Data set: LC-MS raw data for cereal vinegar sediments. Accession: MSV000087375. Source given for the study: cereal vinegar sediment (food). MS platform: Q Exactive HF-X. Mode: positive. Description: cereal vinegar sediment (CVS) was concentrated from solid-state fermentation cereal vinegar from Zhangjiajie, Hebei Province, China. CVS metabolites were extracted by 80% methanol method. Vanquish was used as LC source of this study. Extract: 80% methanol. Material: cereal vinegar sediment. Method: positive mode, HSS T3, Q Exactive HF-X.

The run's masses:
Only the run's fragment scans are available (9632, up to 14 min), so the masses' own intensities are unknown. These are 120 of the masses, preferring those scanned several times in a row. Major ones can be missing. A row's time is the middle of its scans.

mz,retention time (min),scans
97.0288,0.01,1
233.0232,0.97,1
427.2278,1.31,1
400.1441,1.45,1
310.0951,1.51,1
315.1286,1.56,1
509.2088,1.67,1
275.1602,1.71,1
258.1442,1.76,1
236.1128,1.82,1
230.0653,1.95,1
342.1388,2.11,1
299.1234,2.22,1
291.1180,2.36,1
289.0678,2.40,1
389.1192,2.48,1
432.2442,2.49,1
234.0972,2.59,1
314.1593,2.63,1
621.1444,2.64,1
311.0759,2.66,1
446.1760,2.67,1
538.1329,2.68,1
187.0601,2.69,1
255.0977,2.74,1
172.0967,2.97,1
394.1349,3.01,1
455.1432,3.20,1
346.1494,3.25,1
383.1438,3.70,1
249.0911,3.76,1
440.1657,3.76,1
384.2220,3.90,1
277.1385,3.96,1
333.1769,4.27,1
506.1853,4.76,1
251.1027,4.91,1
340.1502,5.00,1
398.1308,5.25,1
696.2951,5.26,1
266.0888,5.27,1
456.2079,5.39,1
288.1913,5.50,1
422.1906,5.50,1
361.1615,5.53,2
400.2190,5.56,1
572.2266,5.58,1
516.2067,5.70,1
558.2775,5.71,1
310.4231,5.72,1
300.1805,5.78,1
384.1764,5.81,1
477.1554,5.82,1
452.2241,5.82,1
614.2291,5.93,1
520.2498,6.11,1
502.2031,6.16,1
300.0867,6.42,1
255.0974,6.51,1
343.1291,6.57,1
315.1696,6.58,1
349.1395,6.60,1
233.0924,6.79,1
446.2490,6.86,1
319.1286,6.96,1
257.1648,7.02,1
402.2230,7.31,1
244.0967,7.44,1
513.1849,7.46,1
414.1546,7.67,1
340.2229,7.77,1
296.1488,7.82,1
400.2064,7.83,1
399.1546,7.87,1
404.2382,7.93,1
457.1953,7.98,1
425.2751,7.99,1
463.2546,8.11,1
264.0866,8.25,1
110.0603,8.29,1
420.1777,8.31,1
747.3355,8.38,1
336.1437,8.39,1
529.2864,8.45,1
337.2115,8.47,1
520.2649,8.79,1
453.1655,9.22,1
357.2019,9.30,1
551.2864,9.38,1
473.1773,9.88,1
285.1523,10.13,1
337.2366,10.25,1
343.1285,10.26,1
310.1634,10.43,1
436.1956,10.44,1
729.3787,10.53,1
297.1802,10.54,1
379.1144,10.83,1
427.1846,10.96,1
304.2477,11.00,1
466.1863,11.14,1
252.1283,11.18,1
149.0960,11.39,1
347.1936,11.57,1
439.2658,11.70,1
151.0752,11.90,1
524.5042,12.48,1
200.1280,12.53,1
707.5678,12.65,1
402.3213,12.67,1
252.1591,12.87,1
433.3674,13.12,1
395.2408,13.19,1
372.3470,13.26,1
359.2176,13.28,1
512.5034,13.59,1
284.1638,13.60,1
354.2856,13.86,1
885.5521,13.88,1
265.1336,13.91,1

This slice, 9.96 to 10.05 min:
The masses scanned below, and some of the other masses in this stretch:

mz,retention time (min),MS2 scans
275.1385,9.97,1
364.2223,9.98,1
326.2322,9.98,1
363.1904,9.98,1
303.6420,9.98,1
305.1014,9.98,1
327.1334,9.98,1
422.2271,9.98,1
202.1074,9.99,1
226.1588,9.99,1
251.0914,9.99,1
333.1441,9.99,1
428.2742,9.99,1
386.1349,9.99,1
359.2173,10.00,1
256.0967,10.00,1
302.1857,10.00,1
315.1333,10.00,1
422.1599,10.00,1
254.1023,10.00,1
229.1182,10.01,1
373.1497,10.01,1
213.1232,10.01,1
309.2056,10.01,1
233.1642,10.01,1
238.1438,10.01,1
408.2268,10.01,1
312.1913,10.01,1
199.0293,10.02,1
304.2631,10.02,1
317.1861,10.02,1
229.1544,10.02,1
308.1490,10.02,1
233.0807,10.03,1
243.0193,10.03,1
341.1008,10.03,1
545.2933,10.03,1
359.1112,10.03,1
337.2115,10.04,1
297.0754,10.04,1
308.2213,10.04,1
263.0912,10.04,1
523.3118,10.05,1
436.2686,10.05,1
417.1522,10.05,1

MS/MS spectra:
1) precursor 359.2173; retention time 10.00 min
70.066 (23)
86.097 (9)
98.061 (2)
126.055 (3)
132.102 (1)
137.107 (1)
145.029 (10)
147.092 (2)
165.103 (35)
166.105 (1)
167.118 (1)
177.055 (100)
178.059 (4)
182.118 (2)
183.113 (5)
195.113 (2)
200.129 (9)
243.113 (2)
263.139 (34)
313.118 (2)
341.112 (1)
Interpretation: Tentative composition C17H31N2O6+. This ion alone may not settle the call.
Assigned peaks:
- m/z 70.066 C4H8N+
- m/z 86.097 C5H12N+
- m/z 145.029 C9H5O2+
- m/z 165.103 C9H13N2O+
- m/z 177.055 C10H9O3+
- m/z 183.113 C9H15N2O2+
- m/z 200.129 C10H18NO3+
- m/z 263.139 C14H19N2O3+

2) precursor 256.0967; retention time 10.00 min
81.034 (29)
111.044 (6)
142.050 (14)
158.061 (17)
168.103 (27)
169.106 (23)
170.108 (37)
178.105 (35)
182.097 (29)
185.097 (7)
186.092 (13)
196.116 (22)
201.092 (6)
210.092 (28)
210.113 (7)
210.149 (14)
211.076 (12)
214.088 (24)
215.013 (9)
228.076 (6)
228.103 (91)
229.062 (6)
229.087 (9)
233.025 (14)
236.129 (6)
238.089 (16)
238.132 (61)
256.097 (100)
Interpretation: Composition C15H14NO3+; not identified further.
Assigned peaks:
- m/z 81.034 C5H5O+
- m/z 111.044 C6H7O2+
- m/z 142.050 C6H8NO3+
- m/z 158.061 C10H8NO+
- m/z 182.097 C13H12N+
- m/z 185.097 C13H13O+
- m/z 186.092 C12H12NO+
- m/z 201.092 C13H13O2+
- m/z 210.092 C14H12NO+
- m/z 211.076 C14H11O2+
- m/z 214.088 C13H12NO2+
- m/z 228.103 C14H14NO2+
- m/z 229.087 C14H13O3+
- m/z 256.097 C15H14NO3+ (precursor)

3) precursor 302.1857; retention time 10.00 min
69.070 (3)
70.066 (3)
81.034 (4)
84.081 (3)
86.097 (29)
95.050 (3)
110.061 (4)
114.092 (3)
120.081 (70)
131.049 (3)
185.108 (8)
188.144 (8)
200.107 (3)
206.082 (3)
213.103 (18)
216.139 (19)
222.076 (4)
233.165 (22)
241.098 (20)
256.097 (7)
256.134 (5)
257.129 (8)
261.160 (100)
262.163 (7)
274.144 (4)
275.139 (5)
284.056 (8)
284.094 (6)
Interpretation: Tentative composition C17H24N3O2+.
Assigned peaks:
- m/z 86.097 C5H12N+
- m/z 120.081 C8H10N+
- m/z 185.108 C12H13N2+
- m/z 188.144 C13H18N+
- m/z 213.103 C13H13N2O+
- m/z 216.139 C14H18NO+
- m/z 233.165 C14H21N2O+
- m/z 256.134 C16H18NO2+
- m/z 257.129 C15H17N2O2+
- m/z 261.160 C15H21N2O2+

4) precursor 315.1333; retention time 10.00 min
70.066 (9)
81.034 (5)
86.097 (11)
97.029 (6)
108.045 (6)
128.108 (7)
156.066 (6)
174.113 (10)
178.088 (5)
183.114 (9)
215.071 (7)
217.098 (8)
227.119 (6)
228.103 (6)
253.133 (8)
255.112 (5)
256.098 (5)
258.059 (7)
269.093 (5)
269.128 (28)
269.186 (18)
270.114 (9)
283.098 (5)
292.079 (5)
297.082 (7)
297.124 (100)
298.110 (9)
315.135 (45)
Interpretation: Likely formula C17H18N2O4 ([M+H]+, ion C17H19N2O4+).
Assigned peaks:
- m/z 70.066 C4H8N+
- m/z 81.034 C5H5O+
- m/z 86.097 C5H12N+
- m/z 97.029 C5H5O2+
- m/z 108.045 C6H6NO+
- m/z 128.108 C7H14NO+
- m/z 156.066 C7H10NO3+
- m/z 178.088 C10H12NO2+
- m/z 183.114 C9H15N2O2+
- m/z 215.071 C13H11O3+
- m/z 217.098 C12H13N2O2+
- m/z 227.119 C14H15N2O+
- m/z 228.103 C14H14NO2+
- m/z 256.098 C15H14NO3+
- m/z 269.093 C15H13N2O3+
- m/z 270.114 C16H16NO3+
- m/z 297.124 C17H17N2O3+
- m/z 298.110 C17H16NO4+
- m/z 315.135 C17H19N2O4+ (precursor)

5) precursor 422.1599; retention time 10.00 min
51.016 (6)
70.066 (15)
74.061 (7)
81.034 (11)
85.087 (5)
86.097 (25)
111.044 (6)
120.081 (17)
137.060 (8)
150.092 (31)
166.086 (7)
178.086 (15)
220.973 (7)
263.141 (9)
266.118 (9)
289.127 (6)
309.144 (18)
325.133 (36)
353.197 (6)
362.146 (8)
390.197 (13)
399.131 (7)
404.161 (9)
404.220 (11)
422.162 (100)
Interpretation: Small ions: 150.092 C9H12NO+, 120.081 C8H10N+, 111.044 C6H7O2+, 86.097 C5H12N+, 81.034 C5H5O+, 74.061 C3H8NO+, 70.066 C4H8N+. No formula scored well. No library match.

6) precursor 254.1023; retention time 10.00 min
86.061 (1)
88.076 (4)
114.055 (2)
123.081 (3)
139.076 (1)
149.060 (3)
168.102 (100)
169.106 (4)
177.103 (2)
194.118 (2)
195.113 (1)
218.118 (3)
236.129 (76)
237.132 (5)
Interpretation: Tentative composition C12H16NO5+. This ion alone may not settle the call.
Assigned peaks:
- m/z 88.076 C4H10NO+
- m/z 168.102 C9H14NO2+

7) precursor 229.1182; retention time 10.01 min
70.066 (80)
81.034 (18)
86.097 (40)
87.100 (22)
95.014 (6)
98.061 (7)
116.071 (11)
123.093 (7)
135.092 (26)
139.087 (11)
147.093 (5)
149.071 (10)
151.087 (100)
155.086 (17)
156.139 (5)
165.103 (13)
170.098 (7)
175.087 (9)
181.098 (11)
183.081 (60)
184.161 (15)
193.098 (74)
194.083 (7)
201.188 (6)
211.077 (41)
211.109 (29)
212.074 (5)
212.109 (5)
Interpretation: Likely formula C10H16N2O4 ([M+H]+, ion C10H17N2O4+).
Assigned peaks:
- m/z 70.066 C4H8N+
- m/z 81.034 C5H5O+
- m/z 86.097 C5H12N+
- m/z 95.014 C5H3O2+
- m/z 98.061 C5H8NO+
- m/z 116.071 C5H10NO2+
- m/z 123.093 C7H11N2+
- m/z 135.092 C8H11N2+
- m/z 139.087 C7H11N2O+
- m/z 147.093 C9H11N2+
- m/z 149.071 C8H9N2O+
- m/z 151.087 C8H11N2O+
- m/z 165.103 C9H13N2O+
- m/z 175.087 C10H11N2O+
- m/z 181.098 C9H13N2O2+
- m/z 193.098 C10H13N2O2+
- m/z 194.083 C10H12NO3+
- m/z 211.109 C10H15N2O3+

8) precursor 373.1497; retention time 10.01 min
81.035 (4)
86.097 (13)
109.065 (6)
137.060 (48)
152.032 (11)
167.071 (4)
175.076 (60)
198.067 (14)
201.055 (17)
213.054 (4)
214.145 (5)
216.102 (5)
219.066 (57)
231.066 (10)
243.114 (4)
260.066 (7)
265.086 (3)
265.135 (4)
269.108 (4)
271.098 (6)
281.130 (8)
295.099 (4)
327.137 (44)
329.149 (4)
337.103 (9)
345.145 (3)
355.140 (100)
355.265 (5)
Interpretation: Losses from the precursor: H2O to 355.140. Small ions: 109.065 C7H9O+, 86.097 C5H12N+. No formula scored well. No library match.

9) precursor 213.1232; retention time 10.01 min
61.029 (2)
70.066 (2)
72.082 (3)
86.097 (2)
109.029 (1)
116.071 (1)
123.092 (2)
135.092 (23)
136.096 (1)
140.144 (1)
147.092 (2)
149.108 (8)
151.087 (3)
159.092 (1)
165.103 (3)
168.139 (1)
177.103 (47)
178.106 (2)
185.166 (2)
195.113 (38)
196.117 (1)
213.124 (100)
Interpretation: Composition C10H17N2O3+; not identified further. Class: Diazines.
Assigned peaks:
- m/z 61.029 C2H5O2+
- m/z 72.082 C4H10N+
- m/z 86.097 C5H12N+
- m/z 135.092 C8H11N2+
- m/z 149.108 C9H13N2+
- m/z 151.087 C8H11N2O+
- m/z 165.103 C9H13N2O+
- m/z 177.103 C10H13N2O+
- m/z 195.113 C10H15N2O2+
- m/z 213.124 C10H17N2O3+ (precursor)

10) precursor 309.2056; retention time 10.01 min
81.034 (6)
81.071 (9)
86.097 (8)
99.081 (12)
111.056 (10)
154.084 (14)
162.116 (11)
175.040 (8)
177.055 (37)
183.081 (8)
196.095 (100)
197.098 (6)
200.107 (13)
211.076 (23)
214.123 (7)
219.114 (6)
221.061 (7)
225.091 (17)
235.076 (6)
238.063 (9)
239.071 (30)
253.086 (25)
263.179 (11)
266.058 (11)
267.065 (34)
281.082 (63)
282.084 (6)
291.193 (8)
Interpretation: Tentative composition C18H29O4+. Much of the strong signal is not assigned to this ion.

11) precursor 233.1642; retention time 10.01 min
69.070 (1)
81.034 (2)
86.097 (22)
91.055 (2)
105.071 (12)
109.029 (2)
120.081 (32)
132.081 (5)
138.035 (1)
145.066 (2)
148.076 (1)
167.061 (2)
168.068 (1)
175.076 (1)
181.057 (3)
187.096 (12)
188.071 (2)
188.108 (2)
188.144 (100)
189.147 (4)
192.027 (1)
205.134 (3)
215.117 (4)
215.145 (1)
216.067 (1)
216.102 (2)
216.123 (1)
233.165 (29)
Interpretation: Tentative composition C14H21N2O+.
Assigned peaks:
- m/z 86.097 C5H12N+
- m/z 105.071 C8H9+
- m/z 120.081 C8H10N+
- m/z 132.081 C9H10N+
- m/z 188.144 C13H18N+
- m/z 233.165 C14H21N2O+ (precursor)

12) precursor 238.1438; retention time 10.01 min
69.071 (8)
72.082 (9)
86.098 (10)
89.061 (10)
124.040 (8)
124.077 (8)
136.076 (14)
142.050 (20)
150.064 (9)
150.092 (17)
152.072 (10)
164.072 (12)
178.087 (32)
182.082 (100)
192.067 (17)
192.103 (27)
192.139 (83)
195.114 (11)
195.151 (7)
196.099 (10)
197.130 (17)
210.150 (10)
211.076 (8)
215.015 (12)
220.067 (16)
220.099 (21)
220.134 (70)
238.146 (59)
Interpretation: Likely formula C13H19NO3 ([M+H]+, ion C13H20NO3+).
Assigned peaks:
- m/z 69.071 C5H9+
- m/z 72.082 C4H10N+
- m/z 86.098 C5H12N+
- m/z 124.040 C6H6NO2+
- m/z 124.077 C7H10NO+
- m/z 136.076 C8H10NO+
- m/z 142.050 C6H8NO3+
- m/z 150.092 C9H12NO+
- m/z 152.072 C8H10NO2+
- m/z 164.072 C9H10NO2+
- m/z 178.087 C10H12NO2+
- m/z 182.082 C9H12NO3+
- m/z 192.103 C11H14NO2+
- m/z 192.139 C12H18NO+
- m/z 196.099 C10H14NO3+
- m/z 210.150 C12H20NO2+
- m/z 220.134 C13H18NO2+
- m/z 238.146 C13H20NO3+ (precursor)

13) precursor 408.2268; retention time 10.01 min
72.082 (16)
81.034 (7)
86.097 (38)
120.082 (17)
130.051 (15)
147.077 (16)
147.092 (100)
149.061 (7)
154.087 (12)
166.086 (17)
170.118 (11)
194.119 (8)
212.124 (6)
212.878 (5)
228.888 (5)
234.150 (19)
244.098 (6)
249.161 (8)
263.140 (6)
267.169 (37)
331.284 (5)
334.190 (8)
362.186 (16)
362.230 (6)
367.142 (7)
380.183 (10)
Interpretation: Losses from the precursor: C2H6O to 362.186. Small ions: 170.118 C9H16NO2+, 154.087 C8H12NO2+, 147.092 C9H11N2+, 147.077 C5H11N2O3+, 130.051 C5H8NO3+, 120.082 C8H10N+, 86.097 C5H12N+, 81.034 C5H5O+, 72.082 C4H10N+. No formula scored well. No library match.

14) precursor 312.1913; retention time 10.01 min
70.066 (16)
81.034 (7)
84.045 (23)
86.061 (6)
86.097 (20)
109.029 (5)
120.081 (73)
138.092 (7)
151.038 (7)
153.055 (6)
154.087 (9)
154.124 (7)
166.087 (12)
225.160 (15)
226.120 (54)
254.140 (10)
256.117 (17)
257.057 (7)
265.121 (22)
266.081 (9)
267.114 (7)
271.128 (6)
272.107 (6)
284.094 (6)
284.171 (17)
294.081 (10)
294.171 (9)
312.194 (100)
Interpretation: Tentative composition C15H26N3O4+. This ion alone may not settle the call.
Assigned peaks:
- m/z 70.066 C4H8N+
- m/z 81.034 C5H5O+
- m/z 84.045 C4H6NO+
- m/z 86.061 C4H8NO+
- m/z 86.097 C5H12N+
- m/z 109.029 C6H5O2+
- m/z 120.081 C8H10N+
- m/z 138.092 C8H12NO+
- m/z 153.055 C8H9O3+
- m/z 154.087 C8H12NO2+
- m/z 154.124 C9H16NO+
- m/z 166.087 C9H12NO2+
- m/z 226.120 C10H16N3O3+
- m/z 254.140 C13H20NO4+
- m/z 312.194 C15H26N3O4+ (precursor)

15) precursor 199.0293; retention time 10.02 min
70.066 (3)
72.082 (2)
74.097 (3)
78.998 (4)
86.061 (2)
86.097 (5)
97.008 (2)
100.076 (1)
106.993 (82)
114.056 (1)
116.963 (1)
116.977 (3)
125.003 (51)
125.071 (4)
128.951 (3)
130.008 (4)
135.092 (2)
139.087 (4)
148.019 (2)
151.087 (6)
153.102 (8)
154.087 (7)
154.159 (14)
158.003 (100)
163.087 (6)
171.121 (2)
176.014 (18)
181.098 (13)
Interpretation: No formula scored well. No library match.

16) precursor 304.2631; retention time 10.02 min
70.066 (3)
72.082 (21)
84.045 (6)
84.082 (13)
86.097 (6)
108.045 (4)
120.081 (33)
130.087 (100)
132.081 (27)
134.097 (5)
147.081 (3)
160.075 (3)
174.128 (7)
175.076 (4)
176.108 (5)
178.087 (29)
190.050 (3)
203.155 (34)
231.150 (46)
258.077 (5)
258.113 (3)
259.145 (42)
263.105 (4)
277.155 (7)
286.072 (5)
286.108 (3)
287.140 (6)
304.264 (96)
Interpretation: Small ions: 174.128 C12H16N+, 134.097 C9H12N+, 132.081 C9H10N+, 120.081 C8H10N+, 86.097 C5H12N+, 84.082 C5H10N+, 84.045 C4H6NO+, 72.082 C4H10N+. No formula scored well. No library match.

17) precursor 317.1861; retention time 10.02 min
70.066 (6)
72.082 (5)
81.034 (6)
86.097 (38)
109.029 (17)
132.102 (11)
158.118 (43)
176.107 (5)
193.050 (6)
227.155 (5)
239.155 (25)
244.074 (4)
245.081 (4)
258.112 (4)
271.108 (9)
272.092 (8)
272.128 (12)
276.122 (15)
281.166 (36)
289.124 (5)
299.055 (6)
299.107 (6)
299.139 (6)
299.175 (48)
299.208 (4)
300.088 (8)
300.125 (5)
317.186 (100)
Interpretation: Likely metal adduct ion.

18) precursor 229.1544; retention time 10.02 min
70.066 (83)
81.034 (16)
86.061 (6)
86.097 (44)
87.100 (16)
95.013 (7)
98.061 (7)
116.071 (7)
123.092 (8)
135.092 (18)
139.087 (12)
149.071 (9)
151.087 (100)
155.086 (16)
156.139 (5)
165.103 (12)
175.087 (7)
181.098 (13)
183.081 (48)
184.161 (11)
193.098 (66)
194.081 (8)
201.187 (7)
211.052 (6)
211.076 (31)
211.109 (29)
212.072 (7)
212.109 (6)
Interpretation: Tentative composition C11H21N2O3+. Class: Carboxylic acids and derivatives.
Assigned peaks:
- m/z 70.066 C4H8N+
- m/z 81.034 C5H5O+
- m/z 86.061 C4H8NO+
- m/z 86.097 C5H12N+
- m/z 95.013 C5H3O2+
- m/z 98.061 C5H8NO+
- m/z 116.071 C5H10NO2+
- m/z 123.092 C7H11N2+
- m/z 135.092 C8H11N2+
- m/z 139.087 C7H11N2O+
- m/z 149.071 C8H9N2O+
- m/z 151.087 C8H11N2O+
- m/z 156.139 C9H18NO+
- m/z 165.103 C9H13N2O+
- m/z 181.098 C9H13N2O2+

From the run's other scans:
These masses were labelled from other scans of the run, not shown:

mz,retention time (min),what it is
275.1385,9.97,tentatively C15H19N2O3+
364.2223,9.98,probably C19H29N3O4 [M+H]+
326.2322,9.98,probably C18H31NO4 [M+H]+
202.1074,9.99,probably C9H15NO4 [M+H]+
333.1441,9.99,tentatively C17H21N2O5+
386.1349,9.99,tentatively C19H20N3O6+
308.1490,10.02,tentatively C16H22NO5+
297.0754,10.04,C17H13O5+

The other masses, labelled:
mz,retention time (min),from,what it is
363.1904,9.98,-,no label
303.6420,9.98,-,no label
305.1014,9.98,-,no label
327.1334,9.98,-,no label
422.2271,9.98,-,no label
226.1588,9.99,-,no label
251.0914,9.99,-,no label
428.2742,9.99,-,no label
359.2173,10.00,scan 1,tentatively C17H31N2O6+
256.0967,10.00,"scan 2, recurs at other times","C15H14NO3+ (perhaps background, or a peak's tail)"
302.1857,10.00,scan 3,tentatively C17H24N3O2+
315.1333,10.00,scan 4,probably C17H18N2O4 [M+H]+
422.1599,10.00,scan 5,no label
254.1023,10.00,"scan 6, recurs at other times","tentatively C12H16NO5+ (perhaps background, or a peak's tail)"
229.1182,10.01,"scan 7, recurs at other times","probably C10H16N2O4 [M+H]+ (perhaps background, or a peak's tail)"
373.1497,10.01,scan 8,no label
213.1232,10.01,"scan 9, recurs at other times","C10H17N2O3+ (perhaps background, or a peak's tail)"
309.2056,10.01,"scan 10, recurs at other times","tentatively C18H29O4+ (the spectrum may be mixed) (perhaps background, or a peak's tail)"
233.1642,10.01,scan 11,tentatively C14H21N2O+
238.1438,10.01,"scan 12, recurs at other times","probably C13H19NO3 [M+H]+ (perhaps background, or a peak's tail)"
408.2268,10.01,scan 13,no label
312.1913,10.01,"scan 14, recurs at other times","tentatively C15H26N3O4+ (perhaps background, or a peak's tail)"
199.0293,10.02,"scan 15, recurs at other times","no label (perhaps background, or a peak's tail)"
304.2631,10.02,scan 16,no label
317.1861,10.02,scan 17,probably a metal adduct ion
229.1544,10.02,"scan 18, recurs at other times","tentatively C11H21N2O3+ (perhaps background, or a peak's tail)"
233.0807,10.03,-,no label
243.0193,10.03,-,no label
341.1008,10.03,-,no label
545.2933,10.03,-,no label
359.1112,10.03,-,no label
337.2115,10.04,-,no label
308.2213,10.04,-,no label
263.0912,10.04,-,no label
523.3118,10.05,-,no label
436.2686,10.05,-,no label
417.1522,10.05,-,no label